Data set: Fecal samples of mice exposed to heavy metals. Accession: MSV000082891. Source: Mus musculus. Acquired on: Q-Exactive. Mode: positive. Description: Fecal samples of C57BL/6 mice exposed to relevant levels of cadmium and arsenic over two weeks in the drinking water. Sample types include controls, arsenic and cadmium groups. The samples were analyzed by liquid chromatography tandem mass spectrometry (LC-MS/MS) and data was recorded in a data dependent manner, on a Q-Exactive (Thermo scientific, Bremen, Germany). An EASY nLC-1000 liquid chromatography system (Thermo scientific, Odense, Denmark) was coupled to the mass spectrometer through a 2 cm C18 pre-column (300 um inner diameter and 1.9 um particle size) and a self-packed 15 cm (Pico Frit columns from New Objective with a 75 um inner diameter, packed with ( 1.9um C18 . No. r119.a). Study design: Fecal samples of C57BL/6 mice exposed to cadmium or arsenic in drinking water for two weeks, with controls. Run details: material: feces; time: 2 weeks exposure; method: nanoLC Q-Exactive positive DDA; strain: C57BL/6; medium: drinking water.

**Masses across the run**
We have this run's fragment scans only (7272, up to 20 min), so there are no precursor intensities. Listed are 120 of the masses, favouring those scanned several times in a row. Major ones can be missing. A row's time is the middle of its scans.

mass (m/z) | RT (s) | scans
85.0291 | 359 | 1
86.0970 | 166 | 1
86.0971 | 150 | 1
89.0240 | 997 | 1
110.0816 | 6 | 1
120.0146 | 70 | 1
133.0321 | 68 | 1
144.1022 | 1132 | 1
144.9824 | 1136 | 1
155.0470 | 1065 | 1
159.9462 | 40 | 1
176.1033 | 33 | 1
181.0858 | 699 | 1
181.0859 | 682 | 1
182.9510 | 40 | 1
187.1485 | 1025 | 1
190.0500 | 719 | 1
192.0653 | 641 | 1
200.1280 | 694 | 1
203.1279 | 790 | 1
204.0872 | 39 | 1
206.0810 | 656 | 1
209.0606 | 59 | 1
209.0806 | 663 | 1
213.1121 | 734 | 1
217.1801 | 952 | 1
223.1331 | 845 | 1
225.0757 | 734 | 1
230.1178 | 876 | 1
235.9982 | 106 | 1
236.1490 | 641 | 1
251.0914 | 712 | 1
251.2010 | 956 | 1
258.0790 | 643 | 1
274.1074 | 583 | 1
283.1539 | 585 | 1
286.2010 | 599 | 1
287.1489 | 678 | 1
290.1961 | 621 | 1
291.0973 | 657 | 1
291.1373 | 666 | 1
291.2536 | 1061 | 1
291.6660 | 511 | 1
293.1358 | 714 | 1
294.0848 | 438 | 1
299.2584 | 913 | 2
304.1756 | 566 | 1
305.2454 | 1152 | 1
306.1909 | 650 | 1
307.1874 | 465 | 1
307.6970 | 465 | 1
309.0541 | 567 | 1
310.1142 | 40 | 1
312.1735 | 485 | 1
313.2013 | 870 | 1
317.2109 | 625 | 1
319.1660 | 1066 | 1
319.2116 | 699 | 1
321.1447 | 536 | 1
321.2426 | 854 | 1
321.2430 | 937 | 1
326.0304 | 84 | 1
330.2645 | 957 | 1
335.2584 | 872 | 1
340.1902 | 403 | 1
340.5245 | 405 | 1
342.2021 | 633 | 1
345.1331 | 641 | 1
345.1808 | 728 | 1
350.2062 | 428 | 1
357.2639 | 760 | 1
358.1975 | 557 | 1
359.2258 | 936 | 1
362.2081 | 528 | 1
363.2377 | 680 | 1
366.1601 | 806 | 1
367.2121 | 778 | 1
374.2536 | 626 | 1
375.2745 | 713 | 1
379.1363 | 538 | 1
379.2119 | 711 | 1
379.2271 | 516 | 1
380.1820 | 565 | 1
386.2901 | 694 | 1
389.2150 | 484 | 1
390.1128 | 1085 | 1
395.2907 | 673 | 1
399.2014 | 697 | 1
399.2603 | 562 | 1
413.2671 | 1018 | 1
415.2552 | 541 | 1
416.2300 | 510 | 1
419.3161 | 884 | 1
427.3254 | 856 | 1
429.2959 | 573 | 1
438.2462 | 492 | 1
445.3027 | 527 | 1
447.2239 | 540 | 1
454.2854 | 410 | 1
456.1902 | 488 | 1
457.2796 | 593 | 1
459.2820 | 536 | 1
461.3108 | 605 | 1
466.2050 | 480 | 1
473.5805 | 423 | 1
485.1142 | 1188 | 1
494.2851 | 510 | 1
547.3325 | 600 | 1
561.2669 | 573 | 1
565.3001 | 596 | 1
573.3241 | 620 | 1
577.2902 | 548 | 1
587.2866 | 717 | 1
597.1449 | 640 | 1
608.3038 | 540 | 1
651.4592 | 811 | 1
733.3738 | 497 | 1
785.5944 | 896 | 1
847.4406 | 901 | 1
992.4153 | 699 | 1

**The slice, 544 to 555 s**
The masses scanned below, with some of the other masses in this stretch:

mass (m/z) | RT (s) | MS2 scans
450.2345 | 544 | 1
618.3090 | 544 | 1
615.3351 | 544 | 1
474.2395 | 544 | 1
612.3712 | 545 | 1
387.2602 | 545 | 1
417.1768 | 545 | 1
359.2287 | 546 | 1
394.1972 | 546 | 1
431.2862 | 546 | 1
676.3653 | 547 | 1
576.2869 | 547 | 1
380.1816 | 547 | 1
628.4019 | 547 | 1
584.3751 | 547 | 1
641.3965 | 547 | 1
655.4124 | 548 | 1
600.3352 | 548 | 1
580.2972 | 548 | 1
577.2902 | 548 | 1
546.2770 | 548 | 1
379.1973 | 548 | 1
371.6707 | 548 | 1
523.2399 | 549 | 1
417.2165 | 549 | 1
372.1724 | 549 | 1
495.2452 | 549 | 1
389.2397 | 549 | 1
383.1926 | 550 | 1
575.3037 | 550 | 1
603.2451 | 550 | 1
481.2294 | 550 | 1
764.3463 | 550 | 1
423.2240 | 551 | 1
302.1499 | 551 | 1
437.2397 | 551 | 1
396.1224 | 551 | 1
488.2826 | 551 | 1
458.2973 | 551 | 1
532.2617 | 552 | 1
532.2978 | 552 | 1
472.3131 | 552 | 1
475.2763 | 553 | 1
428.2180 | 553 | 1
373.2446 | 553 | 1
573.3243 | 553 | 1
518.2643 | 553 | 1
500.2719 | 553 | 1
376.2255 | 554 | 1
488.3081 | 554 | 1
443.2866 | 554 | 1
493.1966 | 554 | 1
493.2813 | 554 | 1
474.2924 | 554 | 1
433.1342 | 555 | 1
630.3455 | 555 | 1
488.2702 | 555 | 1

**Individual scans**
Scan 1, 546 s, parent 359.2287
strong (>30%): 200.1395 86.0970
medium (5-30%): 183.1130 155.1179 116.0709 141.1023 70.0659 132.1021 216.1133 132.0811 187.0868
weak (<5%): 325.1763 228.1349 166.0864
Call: [M+H]+ of C16H30N4O5; a weak lead is Asn-Leu-Ile, CCC(C)C(NC(=O)C(CC(C)C)NC(=O)C(N)CC(N)=O)C(=O)O or something close to it. Class: Polypeptides.
Assigned peaks:
  228.1349: C10H18N3O3+
  200.1395: C9H18N3O2+
  187.0868: C11H11N2O+
  183.1130: C9H15N2O2+
  166.0864: C9H12NO2+
  155.1179: C8H15N2O+
  141.1023: C7H13N2O+
  132.1021: C6H14NO2+
  132.0811: C9H10N+
  116.0709: C5H10NO2+
  86.0970: C5H12N+
  70.0659: C4H8N+

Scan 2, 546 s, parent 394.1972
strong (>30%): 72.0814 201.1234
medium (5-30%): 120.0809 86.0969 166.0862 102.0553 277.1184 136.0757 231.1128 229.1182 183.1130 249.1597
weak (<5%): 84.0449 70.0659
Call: [M+H]+ of C19H27N3O6; probably Val-Glu-Phe, CC(C)C(N)C(=O)NC(CCC(=O)O)C(=O)NC(Cc1ccccc1)C(=O)O or a near isomer. Class: Carboxylic acids and derivatives.
Assigned peaks:
  277.1184: C14H17N2O4+
  249.1597: C14H21N2O2+
  231.1128: C13H15N2O2+
  229.1182: C10H17N2O4+
  201.1234: C9H17N2O3+
  183.1130: C9H15N2O2+
  166.0862: C9H12NO2+
  136.0757: C8H10NO+
  120.0809: C8H10N+
  102.0553: C4H8NO2+
  86.0969: C5H12N+
  84.0449: C4H6NO+
  72.0814: C4H10N+

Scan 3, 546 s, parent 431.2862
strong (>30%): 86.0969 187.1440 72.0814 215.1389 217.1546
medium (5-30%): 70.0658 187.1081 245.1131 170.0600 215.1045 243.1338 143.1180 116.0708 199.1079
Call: Tentative composition C20H39N4O6+.
Assigned peaks:
  245.1131: C10H17N2O5+
  243.1338: C11H19N2O4+
  217.1546: C10H21N2O3+
  215.1389: C10H19N2O3+
  215.1045: C9H15N2O4+
  199.1079: C9H15N2O3+
  187.1440: C9H19N2O2+
  187.1081: C8H15N2O3+
  170.0600: C11H8NO+
  143.1180: C7H15N2O+
  116.0708: C5H10NO2+
  86.0969: C5H12N+
  72.0814: C4H10N+
  70.0658: C4H8N+

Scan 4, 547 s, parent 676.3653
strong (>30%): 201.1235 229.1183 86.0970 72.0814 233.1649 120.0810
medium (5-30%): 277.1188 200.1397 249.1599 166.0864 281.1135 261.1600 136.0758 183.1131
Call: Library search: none. No formula scored well. Fragments with one fitting formula: 120.0810 C8H10N+, 86.0970 C5H12N+, 72.0814 C4H10N+.

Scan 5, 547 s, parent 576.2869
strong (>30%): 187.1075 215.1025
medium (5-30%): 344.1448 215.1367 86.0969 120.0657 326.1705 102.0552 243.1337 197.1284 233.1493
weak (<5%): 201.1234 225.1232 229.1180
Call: Ion C24H42N5O11+, likely [M+H]+ of C24H41N5O11; structure open.
Assigned peaks:
  201.1234: C9H17N2O3+
  197.1284: C10H17N2O2+
  120.0657: C4H10NO3+
  102.0552: C4H8NO2+
  86.0969: C5H12N+
Structure candidates for C24H41N5O11 [M+H]+, most likely first:
  CC(C)CC(NC(=O)C(CCC(=O)O)NC(=O)C(NC(=O)C(N)CC(=O)O)C(C)C)C(=O)NC(C(=O)O)C(C)O (in silico), p=11%
  not listed, p=89%

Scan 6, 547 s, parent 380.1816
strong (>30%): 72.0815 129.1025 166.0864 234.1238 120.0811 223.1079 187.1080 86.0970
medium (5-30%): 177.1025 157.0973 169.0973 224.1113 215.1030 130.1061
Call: Ion C18H26N3O6+, likely [M+H]+ of C18H25N3O6; structure open. Class: Polypeptides.
Assigned peaks:
  234.1238: C12H16N3O2+
  223.1079: C11H15N2O3+
  215.1030: C9H15N2O4+
  187.1080: C8H15N2O3+
  177.1025: C10H13N2O+
  169.0973: C8H13N2O2+
  166.0864: C9H12NO2+
  157.0973: C7H13N2O2+
  129.1025: C6H13N2O+
  120.0811: C8H10N+
  86.0970: C5H12N+
  72.0815: C4H10N+

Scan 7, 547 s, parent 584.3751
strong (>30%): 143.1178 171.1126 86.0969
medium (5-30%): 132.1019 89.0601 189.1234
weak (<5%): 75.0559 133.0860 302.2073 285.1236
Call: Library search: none. No formula scored well. Fragments with one fitting formula: 89.0601 C4H9O2+, 86.0969 C5H12N+.

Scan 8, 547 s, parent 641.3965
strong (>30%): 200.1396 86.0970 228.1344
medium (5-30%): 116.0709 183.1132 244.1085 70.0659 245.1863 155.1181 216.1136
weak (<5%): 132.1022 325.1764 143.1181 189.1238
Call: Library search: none. No formula scored well. Fragments with one fitting formula: 116.0709 C5H10NO2+, 86.0970 C5H12N+, 70.0659 C4H8N+.

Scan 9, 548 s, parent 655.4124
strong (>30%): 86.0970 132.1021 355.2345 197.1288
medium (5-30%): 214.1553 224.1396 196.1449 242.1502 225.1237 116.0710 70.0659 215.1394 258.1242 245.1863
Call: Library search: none. No formula scored well. Fragments with one fitting formula: 116.0710 C5H10NO2+, 86.0970 C5H12N+, 70.0659 C4H8N+.

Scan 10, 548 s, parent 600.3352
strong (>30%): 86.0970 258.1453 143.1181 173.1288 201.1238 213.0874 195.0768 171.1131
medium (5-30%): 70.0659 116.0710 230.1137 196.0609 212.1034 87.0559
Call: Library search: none. No formula scored well. Fragments with one fitting formula: 116.0710 C5H10NO2+, 87.0559 C3H7N2O+, 86.0970 C5H12N+, 70.0659 C4H8N+.

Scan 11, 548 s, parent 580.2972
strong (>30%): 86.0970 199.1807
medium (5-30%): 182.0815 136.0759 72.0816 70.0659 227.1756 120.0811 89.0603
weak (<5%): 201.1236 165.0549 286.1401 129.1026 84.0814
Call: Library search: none. No formula scored well. Fragments with one fitting formula: 120.0811 C8H10N+, 89.0603 C4H9O2+, 86.0970 C5H12N+, 72.0816 C4H10N+, 70.0659 C4H8N+.

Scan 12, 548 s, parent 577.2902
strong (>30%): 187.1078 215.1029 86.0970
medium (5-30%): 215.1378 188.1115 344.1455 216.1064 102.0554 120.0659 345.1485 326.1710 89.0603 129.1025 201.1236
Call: Ion C24H42N5O11+, likely [M+H]+ of C24H41N5O11; structure open. The selected precursor is its M+1 isotope peak.

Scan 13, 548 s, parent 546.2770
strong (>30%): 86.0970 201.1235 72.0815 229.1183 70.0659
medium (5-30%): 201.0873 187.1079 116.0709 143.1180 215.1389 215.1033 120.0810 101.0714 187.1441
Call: Ion C23H40N5O10+, likely [M+H]+ of C23H39N5O10; structure open.
Assigned peaks:
  229.1183: C10H17N2O4+
  215.1033: C9H15N2O4+
  201.1235: C9H17N2O3+
  201.0873: C8H13N2O4+
  187.1441: C9H19N2O2+
  187.1079: C8H15N2O3+
  143.1180: C7H15N2O+
  120.0810: C8H10N+
  116.0709: C5H10NO2+
  101.0714: C4H9N2O+
  86.0970: C5H12N+
  72.0815: C4H10N+
  70.0659: C4H8N+

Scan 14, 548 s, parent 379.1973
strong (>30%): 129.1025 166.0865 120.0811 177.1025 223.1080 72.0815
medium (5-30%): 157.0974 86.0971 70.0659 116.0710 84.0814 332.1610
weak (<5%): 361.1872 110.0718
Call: Ion C18H27N4O5+, likely [M+H]+ of C18H26N4O5; structure open. Class: Polypeptides.
Assigned peaks:
  361.1872: C18H25N4O4+ (H2O lost)
  332.1610: C17H22N3O4+ (CH5NO lost)
  223.1080: C11H15N2O3+
  177.1025: C10H13N2O+
  166.0865: C9H12NO2+
  157.0974: C7H13N2O2+
  129.1025: C6H13N2O+
  120.0811: C8H10N+
  116.0710: C5H10NO2+
  86.0971: C5H12N+
  84.0814: C5H10N+
  72.0815: C4H10N+
  70.0659: C4H8N+
Structure candidates for C18H26N4O5 [M+H]+, most likely first:
  CC(C)C(NC(=O)CN)C(=O)NCC(=O)NC(Cc1ccccc1)C(=O)O (in silico), p=21%
  not listed, p=79%

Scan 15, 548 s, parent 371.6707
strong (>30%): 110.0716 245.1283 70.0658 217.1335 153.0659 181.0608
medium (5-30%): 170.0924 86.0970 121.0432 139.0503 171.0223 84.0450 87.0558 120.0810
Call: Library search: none. No formula scored well. Fragments with one fitting formula: 170.0924 C7H12N3O2+, 139.0503 C6H7N2O2+, 120.0810 C8H10N+, 110.0716 C5H8N3+, 87.0558 C3H7N2O+, 86.0970 C5H12N+, 84.0450 C4H6NO+, 70.0658 C4H8N+.

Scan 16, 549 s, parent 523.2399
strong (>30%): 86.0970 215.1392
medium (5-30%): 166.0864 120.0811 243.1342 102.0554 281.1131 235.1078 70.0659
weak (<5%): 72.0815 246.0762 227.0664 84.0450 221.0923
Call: Ion formula C24H35N4O9+; adduct and structure open.
Assigned peaks:
  281.1131: C13H17N2O5+
  246.0762: C13H12NO4+
  243.1342: C11H19N2O4+
  235.1078: C12H15N2O3+
  227.0664: C9H11N2O5+
  215.1392: C10H19N2O3+
  166.0864: C9H12NO2+
  120.0811: C8H10N+
  102.0554: C4H8NO2+
  86.0970: C5H12N+
  72.0815: C4H10N+
  70.0659: C4H8N+

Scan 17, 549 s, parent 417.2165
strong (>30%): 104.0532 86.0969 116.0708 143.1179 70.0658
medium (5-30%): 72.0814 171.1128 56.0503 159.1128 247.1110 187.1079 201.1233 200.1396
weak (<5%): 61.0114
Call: Ion C18H33N4O5S+, likely [M+H]+ of C18H32N4O5S; structure open.
Assigned peaks:
  247.1110: C10H19N2O3S+
  201.1233: C9H17N2O3+
  200.1396: C9H18N3O2+
  187.1079: C8H15N2O3+
  171.1128: C8H15N2O2+
  159.1128: C7H15N2O2+
  143.1179: C7H15N2O+
  116.0708: C5H10NO2+
  104.0532: C4H10NS+
  86.0969: C5H12N+
  72.0814: C4H10N+
  70.0658: C4H8N+
  61.0114: C2H5S+
  56.0503: C3H6N+

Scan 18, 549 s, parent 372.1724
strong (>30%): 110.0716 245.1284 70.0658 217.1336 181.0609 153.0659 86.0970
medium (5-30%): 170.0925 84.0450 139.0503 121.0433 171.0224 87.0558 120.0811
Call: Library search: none. No formula scored well. Fragments with one fitting formula: 170.0925 C7H12N3O2+, 139.0503 C6H7N2O2+, 120.0811 C8H10N+, 110.0716 C5H8N3+, 87.0558 C3H7N2O+, 86.0970 C5H12N+, 84.0450 C4H6NO+, 70.0658 C4H8N+.

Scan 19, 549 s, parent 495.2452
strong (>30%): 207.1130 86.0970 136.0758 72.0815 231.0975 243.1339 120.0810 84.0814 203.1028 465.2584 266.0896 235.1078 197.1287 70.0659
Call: Tentative composition C23H35N4O8+.
Assigned peaks:
  266.0896: C12H14N2O5+•
  243.1339: C11H19N2O4+
  235.1078: C12H15N2O3+
  231.0975: C9H15N2O5+
  207.1130: C11H15N2O2+
  203.1028: C8H15N2O4+
  197.1287: C10H17N2O2+
  136.0758: C8H10NO+
  120.0810: C8H10N+
  86.0970: C5H12N+
  84.0814: C5H10N+
  72.0815: C4H10N+
  70.0659: C4H8N+

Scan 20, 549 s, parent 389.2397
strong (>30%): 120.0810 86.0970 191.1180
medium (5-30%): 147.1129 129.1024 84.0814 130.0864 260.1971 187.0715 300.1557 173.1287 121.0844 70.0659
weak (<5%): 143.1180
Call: Ion C17H33N4O6+, likely [M+H]+ of C17H32N4O6; structure open. Class: Polypeptides. A better scan would help confirm this.
Assigned peaks:
  300.1557: C13H22N3O5+ (C4H11NO lost)
  260.1971: C12H26N3O3+
  191.1180: C11H15N2O+
  187.0715: C7H11N2O4+
  173.1287: C8H17N2O2+
  147.1129: C6H15N2O2+
  143.1180: C7H15N2O+
  130.0864: C6H12NO2+
  129.1024: C6H13N2O+
  120.0810: C8H10N+
  86.0970: C5H12N+
  84.0814: C5H10N+
  70.0659: C4H8N+

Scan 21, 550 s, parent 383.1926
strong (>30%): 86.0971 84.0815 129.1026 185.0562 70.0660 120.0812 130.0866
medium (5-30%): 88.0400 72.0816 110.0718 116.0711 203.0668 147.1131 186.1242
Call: Tentative composition C17H27N4O6+.
Assigned peaks:
  203.0668: C7H11N2O5+
  186.1242: C8H16N3O2+
  185.0562: C7H9N2O4+
  147.1131: C6H15N2O2+
  130.0866: C6H12NO2+
  129.1026: C6H13N2O+
  120.0812: C8H10N+
  116.0711: C5H10NO2+
  110.0718: C5H8N3+
  88.0400: C3H6NO2+
  86.0971: C5H12N+
  84.0815: C5H10N+
  72.0816: C4H10N+
  70.0660: C4H8N+

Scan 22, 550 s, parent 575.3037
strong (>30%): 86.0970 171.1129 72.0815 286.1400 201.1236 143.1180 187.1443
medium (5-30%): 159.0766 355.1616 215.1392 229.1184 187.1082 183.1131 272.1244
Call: Ion C24H43N6O10+, likely [M+H]+ of C24H42N6O10; structure open.
Assigned peaks:
  286.1400: C12H20N3O5+
  272.1244: C11H18N3O5+
  229.1184: C10H17N2O4+
  215.1392: C10H19N2O3+
  201.1236: C9H17N2O3+
  187.1443: C9H19N2O2+
  187.1082: C8H15N2O3+
  183.1131: C9H15N2O2+
  171.1129: C8H15N2O2+
  159.0766: C6H11N2O3+
  143.1180: C7H15N2O+
  86.0970: C5H12N+
  72.0815: C4H10N+

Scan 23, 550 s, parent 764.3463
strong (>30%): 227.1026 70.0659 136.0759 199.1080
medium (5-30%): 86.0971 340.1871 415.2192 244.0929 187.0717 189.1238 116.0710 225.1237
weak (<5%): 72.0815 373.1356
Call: Ion C34H50N7O13+, likely [M+H]+ of C34H49N7O13; structure open. Class: Polypeptides.
Assigned peaks:
  340.1871: C16H26N3O5+
  244.0929: C9H14N3O5+
  227.1026: C10H15N2O4+
  225.1237: C11H17N2O3+
  199.1080: C9H15N2O3+
  189.1238: C8H17N2O3+
  187.0717: C7H11N2O4+
  136.0759: C8H10NO+
  116.0710: C5H10NO2+
  86.0971: C5H12N+
  72.0815: C4H10N+
  70.0659: C4H8N+

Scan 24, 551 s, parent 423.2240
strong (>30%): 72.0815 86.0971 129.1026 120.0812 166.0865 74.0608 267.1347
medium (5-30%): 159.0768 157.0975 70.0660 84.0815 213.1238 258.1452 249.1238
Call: Ion C20H31N4O6+, likely [M+H]+ of C20H30N4O6; structure open.
Assigned peaks:
  267.1347: C13H19N2O4+
  258.1452: C11H20N3O4+
  249.1238: C13H17N2O3+
  213.1238: C10H17N2O3+
  166.0865: C9H12NO2+
  159.0768: C6H11N2O3+
  157.0975: C7H13N2O2+
  129.1026: C6H13N2O+
  120.0812: C8H10N+
  86.0971: C5H12N+
  84.0815: C5H10N+
  74.0608: C3H8NO+
  72.0815: C4H10N+
  70.0660: C4H8N+

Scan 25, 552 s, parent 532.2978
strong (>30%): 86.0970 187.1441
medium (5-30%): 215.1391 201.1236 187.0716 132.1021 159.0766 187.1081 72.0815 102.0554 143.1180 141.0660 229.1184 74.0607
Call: Ion C23H42N5O9+, likely [M+H]+ of C23H41N5O9; structure open.
Assigned peaks:
  229.1184: C10H17N2O4+
  215.1391: C10H19N2O3+
  201.1236: C9H17N2O3+
  187.1441: C9H19N2O2+
  187.1081: C8H15N2O3+
  187.0716: C7H11N2O4+
  159.0766: C6H11N2O3+
  143.1180: C7H15N2O+
  141.0660: C6H9N2O2+
  132.1021: C6H14NO2+
  102.0554: C4H8NO2+
  86.0970: C5H12N+
  74.0607: C3H8NO+
  72.0815: C4H10N+

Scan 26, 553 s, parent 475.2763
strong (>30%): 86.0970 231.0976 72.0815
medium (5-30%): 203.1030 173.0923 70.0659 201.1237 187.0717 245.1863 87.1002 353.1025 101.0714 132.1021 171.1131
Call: Ion C21H39N4O8+, likely [M+H]+ of C21H38N4O8; structure open.
Assigned peaks:
  245.1863: C12H25N2O3+
  231.0976: C9H15N2O5+
  203.1030: C8H15N2O4+
  201.1237: C9H17N2O3+
  187.0717: C7H11N2O4+
  173.0923: C7H13N2O3+
  171.1131: C8H15N2O2+
  132.1021: C6H14NO2+
  101.0714: C4H9N2O+
  86.0970: C5H12N+
  72.0815: C4H10N+
  70.0659: C4H8N+

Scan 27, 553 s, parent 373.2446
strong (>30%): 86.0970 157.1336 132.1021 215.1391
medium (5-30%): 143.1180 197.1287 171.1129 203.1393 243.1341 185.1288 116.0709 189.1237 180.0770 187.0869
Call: Ion C17H33N4O5+, likely [M+H]+ of C17H32N4O5; structure open. Class: Polypeptides.
Assigned peaks:
  243.1341: C11H19N2O4+
  215.1391: C10H19N2O3+
  203.1393: C9H19N2O3+
  197.1287: C10H17N2O2+
  189.1237: C8H17N2O3+
  187.0869: C11H11N2O+
  185.1288: C9H17N2O2+
  180.0770: C8H10N3O2+
  171.1129: C8H15N2O2+
  157.1336: C8H17N2O+
  143.1180: C7H15N2O+
  132.1021: C6H14NO2+
  116.0709: C5H10NO2+
  86.0970: C5H12N+

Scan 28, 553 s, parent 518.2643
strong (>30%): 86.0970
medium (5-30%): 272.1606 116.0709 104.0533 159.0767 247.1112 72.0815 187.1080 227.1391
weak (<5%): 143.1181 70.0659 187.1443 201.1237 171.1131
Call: Ion formula C22H40N5O7S+; adduct and structure open.
Assigned peaks:
  227.1391: C11H19N2O3+
  187.1443: C9H19N2O2+
  187.1080: C8H15N2O3+
  159.0767: C6H11N2O3+
  143.1181: C7H15N2O+
  116.0709: C5H10NO2+
  104.0533: C4H10NS+
  86.0970: C5H12N+
  72.0815: C4H10N+
  70.0659: C4H8N+

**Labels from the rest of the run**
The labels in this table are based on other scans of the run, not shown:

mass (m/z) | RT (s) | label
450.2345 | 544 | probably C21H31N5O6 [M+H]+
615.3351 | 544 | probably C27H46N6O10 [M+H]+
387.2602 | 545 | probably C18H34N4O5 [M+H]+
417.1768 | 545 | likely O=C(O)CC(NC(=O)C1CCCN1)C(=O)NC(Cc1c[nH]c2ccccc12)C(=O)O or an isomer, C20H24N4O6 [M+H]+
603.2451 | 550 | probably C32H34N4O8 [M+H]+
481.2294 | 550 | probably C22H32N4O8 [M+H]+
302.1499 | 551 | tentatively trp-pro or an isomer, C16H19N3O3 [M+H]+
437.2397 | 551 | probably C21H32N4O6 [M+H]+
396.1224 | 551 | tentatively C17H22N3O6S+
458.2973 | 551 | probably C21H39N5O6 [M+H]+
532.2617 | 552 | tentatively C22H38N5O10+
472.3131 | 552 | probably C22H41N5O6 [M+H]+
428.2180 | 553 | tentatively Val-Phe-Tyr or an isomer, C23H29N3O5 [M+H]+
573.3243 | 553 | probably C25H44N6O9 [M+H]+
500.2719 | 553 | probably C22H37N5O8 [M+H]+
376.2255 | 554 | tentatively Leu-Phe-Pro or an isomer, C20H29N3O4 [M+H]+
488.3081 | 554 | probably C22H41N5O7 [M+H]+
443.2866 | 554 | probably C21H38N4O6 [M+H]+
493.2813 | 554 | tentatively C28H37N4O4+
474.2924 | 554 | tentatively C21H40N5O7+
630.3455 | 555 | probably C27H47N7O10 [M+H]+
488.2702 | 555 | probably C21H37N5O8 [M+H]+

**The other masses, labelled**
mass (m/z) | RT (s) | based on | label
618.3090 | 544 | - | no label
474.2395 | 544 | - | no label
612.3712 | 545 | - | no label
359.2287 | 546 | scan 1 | tentatively Asn-Leu-Ile or an isomer, C16H30N4O5 [M+H]+
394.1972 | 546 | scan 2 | likely Val-Glu-Phe or an isomer, C19H27N3O6 [M+H]+
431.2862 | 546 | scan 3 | tentatively C20H39N4O6+
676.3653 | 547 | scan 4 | no label
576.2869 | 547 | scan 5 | probably C24H41N5O11 [M+H]+
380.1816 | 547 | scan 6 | probably C18H25N3O6 [M+H]+
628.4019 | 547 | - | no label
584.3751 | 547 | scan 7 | no label
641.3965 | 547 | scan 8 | no label
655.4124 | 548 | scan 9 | no label
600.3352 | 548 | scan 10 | no label
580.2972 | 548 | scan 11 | no label
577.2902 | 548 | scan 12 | perhaps an isotope peak of C24H42N5O11+
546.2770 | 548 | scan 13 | probably C23H39N5O10 [M+H]+
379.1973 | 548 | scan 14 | probably C18H26N4O5 [M+H]+
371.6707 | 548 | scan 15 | no label
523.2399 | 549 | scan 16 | C24H35N4O9+
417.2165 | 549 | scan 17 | probably C18H32N4O5S [M+H]+
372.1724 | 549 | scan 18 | no label
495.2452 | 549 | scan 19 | tentatively C23H35N4O8+
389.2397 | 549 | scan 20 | probably C17H32N4O6 [M+H]+
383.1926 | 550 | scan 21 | tentatively C17H27N4O6+
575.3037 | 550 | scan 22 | probably C24H42N6O10 [M+H]+
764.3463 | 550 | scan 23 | probably C34H49N7O13 [M+H]+
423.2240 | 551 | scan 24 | probably C20H30N4O6 [M+H]+
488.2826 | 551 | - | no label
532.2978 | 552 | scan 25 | probably C23H41N5O9 [M+H]+
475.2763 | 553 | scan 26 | probably C21H38N4O8 [M+H]+
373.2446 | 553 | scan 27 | probably C17H32N4O5 [M+H]+
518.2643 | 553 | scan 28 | C22H40N5O7S+
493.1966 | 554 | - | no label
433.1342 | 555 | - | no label